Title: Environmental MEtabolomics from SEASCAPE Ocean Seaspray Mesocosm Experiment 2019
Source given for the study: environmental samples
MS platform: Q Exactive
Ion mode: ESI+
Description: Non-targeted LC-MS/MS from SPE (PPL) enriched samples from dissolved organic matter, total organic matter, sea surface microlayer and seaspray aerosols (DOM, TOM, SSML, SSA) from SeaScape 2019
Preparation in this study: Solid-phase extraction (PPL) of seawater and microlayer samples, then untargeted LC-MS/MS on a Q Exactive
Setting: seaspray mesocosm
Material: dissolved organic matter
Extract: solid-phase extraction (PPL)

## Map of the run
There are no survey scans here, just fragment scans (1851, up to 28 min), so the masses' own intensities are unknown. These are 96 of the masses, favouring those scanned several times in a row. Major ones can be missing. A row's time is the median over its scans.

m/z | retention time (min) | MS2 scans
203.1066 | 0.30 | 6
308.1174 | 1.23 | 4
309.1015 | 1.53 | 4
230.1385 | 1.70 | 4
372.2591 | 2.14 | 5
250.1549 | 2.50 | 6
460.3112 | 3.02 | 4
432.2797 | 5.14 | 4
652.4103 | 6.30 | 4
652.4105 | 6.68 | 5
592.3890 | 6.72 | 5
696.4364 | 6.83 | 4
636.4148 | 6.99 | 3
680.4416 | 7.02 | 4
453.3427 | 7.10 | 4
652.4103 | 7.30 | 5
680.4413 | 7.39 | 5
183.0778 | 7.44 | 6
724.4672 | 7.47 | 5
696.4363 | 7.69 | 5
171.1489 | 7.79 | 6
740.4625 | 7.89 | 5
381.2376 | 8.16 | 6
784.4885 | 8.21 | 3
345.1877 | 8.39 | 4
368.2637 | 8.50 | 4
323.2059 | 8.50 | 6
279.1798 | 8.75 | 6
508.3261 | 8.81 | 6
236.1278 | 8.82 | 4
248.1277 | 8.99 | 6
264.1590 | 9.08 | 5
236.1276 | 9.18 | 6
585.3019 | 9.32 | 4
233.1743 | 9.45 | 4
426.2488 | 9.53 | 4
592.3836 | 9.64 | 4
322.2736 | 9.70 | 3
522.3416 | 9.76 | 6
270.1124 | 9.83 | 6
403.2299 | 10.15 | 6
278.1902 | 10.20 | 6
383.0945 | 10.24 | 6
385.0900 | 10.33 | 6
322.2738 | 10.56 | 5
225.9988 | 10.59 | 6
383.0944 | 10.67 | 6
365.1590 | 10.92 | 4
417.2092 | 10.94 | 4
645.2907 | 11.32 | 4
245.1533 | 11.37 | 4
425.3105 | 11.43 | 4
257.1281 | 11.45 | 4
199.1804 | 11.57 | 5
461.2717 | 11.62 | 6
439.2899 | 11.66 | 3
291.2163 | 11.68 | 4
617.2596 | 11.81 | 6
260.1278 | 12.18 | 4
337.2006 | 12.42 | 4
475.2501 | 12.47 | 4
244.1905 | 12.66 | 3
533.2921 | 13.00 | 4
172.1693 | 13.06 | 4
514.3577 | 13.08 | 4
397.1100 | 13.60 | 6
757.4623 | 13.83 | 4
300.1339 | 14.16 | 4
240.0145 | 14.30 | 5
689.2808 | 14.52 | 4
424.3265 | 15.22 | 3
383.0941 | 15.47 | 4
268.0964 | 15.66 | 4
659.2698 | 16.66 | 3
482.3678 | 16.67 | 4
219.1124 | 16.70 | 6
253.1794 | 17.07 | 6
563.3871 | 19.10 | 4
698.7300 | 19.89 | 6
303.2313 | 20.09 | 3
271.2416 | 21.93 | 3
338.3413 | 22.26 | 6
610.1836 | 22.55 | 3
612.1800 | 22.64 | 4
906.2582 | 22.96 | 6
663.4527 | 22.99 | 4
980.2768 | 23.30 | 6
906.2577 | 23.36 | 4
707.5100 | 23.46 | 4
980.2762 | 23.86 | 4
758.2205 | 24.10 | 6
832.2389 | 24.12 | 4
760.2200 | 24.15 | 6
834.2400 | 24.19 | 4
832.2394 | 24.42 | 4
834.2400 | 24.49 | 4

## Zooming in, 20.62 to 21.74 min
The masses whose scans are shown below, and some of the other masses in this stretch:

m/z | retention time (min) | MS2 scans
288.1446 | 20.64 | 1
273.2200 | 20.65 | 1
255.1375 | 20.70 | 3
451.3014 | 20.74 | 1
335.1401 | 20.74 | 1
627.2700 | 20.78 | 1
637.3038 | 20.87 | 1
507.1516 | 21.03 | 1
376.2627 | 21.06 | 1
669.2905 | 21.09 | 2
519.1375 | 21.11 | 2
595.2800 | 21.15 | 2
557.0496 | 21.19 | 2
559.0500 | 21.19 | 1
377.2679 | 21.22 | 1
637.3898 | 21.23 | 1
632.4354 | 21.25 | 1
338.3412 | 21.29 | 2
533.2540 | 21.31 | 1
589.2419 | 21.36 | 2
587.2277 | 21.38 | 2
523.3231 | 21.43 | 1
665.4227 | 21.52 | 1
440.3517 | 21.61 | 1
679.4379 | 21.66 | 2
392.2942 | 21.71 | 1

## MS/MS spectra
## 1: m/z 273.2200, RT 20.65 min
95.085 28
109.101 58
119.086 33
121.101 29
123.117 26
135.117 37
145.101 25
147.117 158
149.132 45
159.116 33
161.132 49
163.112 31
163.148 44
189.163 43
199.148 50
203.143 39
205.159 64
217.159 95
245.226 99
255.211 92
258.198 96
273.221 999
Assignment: Ion formula C19H29O+; adduct and structure open. Estimated probability 1.00.
Peaks: 273.221 precursor | 258.198 C18H26O+• | 255.211 C19H27+ (loss of H2O) | 245.226 C18H29+ (loss of CO) | 217.159 C15H21O+ (loss of C4H8) | 205.159 C14H21O+ (loss of C5H8) | 203.143 C14H19O+ (loss of C5H10) | 199.148 C15H19+ (loss of C4H10O) | 189.163 C14H21+ (loss of C5H8O) | 163.148 C12H19+ | 163.112 C11H15O+ | 161.132 C12H17+ | 159.116 C12H15+ | 149.132 C11H17+ | 147.117 C11H15+ | 145.101 C11H13+ | 135.117 C10H15+ | 123.117 C9H15+ | 121.101 C9H13+ | 119.086 C9H11+ | 109.101 C8H13+ | 95.085 C7H11+

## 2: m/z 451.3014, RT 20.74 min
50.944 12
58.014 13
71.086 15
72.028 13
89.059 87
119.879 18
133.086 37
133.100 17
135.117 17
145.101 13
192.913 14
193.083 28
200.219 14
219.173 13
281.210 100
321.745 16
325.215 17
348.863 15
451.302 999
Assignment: Likely formula C24H44O6 ([M+Na]+, ion C24H44NaO6+). This scan alone may not settle the call. Estimated probability 0.81.
Peaks: 451.302 precursor | 281.210 C17H29O3+ | 219.173 C15H23O+ | 193.083 C9H14NaO3+ | 145.101 C11H13+ | 135.117 C10H15+ | 133.100 C10H13+ | 71.086 C5H11+

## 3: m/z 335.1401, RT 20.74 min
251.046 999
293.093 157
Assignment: Likely formula C18H23O4P ([M+H]+, ion C18H24O4P+). Estimated probability 0.98.
Ranked candidates for C18H23O4P [M+H]+: bis(2-propan-2-ylphenyl) hydrogen phosphate, CC(C)c1ccccc1OP(=O)(O)Oc1ccccc1C(C)C, p=6% | bis(4-propan-2-ylphenyl) hydrogen phosphate, CC(C)c1ccc(OP(=O)(O)Oc2ccc(C(C)C)cc2)cc1, p=6% | bis(3-propan-2-ylphenyl) hydrogen phosphate, CC(C)c1cccc(OP(=O)(O)Oc2cccc(C(C)C)c2)c1, p=6% | other, p=82%
Peaks: 293.093 C15H18O4P+ (loss of C3H6) | 251.046 C12H12O4P+ (loss of C6H12)

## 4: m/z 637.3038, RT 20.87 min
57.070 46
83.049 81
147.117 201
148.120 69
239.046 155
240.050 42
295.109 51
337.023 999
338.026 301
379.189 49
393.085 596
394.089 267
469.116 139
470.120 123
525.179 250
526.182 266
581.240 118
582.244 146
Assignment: Ion formula probably C33H51O8P2+. Estimated probability 0.59.
Ranked candidates for C33H50O8P2 [M+H]+: CC(C)(C)c1ccc(OP2(=O)OCC3(CO2)COP(=O)(Oc2ccc(C(C)(C)C)cc2C(C)(C)C)OC3)c(C(C)(C)C)c1, p=21% | CC(C)(C)c1cccc(C(C)(C)C)c1OP1(=O)OCC2(CO1)COP(=O)(Oc1c(C(C)(C)C)cccc1C(C)(C)C)OC2 (in silico), p=6% | other, p=73%
Peaks: 581.240 C29H43O8P2+ (loss of C4H8) | 525.179 C25H35O8P2+ | 469.116 C21H27O8P2+ | 393.085 C15H23O8P2+ | 379.189 C24H27O4+ | 337.023 C11H15O8P2+ | 295.109 C15H20O4P+ | 239.046 C11H12O4P+ | 147.117 C11H15+ | 83.049 C5H7O+ | 57.070 C4H9+

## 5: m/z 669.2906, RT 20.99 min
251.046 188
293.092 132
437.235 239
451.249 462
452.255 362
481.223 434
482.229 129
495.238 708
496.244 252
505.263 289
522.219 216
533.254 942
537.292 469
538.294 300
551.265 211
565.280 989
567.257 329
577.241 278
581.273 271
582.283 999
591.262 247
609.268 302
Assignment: Ion formula probably C37H41N4O8+. Estimated probability 0.65.
Peaks: 609.268 C35H37N4O6+ (loss of C2H4O2) | 582.283 C36H40NO6+ (loss of CHN3O2) | 581.273 C34H37N4O5+ (loss of C3H4O3) | 577.241 C31H35N3O8+• | 567.257 C30H37N3O8+• | 565.280 C34H37N4O4+ | 551.265 C33H35N4O4+ | 538.294 C35H40NO4+ | 533.254 C33H33N4O3+ | 481.223 C29H29N4O3+ | 437.235 C30H31NO2+•

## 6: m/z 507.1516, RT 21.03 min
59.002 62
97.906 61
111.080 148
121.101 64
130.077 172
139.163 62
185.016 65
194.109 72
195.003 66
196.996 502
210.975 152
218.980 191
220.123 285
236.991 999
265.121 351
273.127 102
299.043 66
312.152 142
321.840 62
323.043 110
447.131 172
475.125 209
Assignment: Mass differences fit CH4O to 475.125, C2H4O2 to 447.131. By mass alone: 121.101 C9H13+, 111.080 C7H11O+.

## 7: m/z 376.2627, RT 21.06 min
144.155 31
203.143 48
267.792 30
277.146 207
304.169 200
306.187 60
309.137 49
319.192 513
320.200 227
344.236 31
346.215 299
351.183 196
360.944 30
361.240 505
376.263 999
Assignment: Ion formula C26H34NO+; adduct and structure open. Estimated probability 0.98.
Peaks: 376.263 precursor | 361.240 C25H31NO+• | 346.215 C24H28NO+ (loss of C2H6) | 344.236 C25H30N+ (loss of CH4O) | 320.200 C22H26NO+ (loss of C4H8) | 319.192 C22H25NO+• | 304.169 C21H22NO+ (loss of C5H12) | 277.146 C19H19NO+• | 203.143 C14H19O+

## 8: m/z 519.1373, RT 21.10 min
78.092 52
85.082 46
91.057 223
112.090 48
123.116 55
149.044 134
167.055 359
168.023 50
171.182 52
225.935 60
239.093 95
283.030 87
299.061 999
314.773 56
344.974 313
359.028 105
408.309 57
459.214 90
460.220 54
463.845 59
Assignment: Likely siloxane background ion. Estimated probability 0.95.

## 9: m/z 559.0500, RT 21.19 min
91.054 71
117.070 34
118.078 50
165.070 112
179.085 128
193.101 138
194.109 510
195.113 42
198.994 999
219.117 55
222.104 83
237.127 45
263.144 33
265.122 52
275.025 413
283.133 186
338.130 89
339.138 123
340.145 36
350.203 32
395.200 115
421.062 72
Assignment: By mass alone: 165.070 C13H9+, 91.054 C7H7+.

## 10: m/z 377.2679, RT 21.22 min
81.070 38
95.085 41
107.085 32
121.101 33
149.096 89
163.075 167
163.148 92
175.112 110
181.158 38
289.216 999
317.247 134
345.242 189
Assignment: Ion formula probably C23H37O4+. Estimated probability 0.84.
Peaks: 345.242 C22H33O3+ (loss of CH4O) | 317.247 C21H33O2+ (loss of C2H4O2) | 289.216 C19H29O2+ (loss of C4H8O2) | 175.112 C12H15O+ | 163.148 C12H19+ | 163.075 C10H11O2+ | 149.096 C10H13O+ | 95.085 C7H11+

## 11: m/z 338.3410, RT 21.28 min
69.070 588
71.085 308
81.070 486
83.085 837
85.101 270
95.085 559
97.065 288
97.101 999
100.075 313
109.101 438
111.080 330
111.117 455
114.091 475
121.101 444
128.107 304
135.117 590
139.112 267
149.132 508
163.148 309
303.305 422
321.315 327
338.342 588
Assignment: [M+H]+ of FA 22:1 amide, C22H43NO; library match, given at the level the spectrum supports.
Peaks: 338.342 precursor | 321.315 C22H41O+ (loss of NH3) | 303.305 C22H39+ (loss of H2O + NH3) | 163.148 C12H19+ | 149.132 C11H17+ | 139.112 C9H15O+ | 135.117 C10H15+ | 128.107 C7H14NO+ | 121.101 C9H13+ | 114.091 C6H12NO+ | 111.117 C8H15+ | 111.080 C7H11O+ | 109.101 C8H13+ | 100.075 C5H10NO+ | 97.101 C7H13+ | 97.065 C6H9O+ | 95.085 C7H11+ | 85.101 C6H13+ | 83.085 C6H11+ | 81.070 C6H9+ | 71.085 C5H11+ | 69.070 C5H9+

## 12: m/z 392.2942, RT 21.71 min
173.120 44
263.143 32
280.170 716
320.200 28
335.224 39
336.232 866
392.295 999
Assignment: Likely formula C27H37NO ([M+H]+, ion C27H38NO+). Estimated probability 0.81.
Peaks: 392.295 precursor | 336.232 C23H30NO+ (loss of C4H8) | 280.170 C19H22NO+

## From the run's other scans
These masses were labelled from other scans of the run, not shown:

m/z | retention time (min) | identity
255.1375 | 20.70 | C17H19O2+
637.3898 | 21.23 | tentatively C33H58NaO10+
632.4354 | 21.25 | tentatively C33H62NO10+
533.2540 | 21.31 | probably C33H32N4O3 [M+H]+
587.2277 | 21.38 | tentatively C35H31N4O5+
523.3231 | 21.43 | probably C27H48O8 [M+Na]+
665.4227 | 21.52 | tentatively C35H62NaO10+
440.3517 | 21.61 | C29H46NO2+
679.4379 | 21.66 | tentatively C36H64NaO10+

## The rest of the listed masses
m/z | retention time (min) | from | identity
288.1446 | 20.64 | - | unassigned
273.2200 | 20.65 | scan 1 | C19H29O+
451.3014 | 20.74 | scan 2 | probably C24H44O6 [M+Na]+
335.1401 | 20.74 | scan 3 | probably C18H23O4P [M+H]+
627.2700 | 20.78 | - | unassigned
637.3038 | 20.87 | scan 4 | tentatively C33H51O8P2+
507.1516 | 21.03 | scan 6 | unassigned
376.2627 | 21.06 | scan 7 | C26H34NO+
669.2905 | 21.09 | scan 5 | tentatively C37H41N4O8+
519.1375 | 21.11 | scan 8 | probably a siloxane background ion
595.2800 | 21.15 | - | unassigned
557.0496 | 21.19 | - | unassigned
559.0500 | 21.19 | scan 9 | unassigned
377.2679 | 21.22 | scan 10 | tentatively C23H37O4+
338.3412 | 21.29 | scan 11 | putatively FA 22:1 amide, C22H43NO [M+H]+, usually a lab contaminant
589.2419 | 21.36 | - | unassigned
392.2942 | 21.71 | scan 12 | probably C27H37NO [M+H]+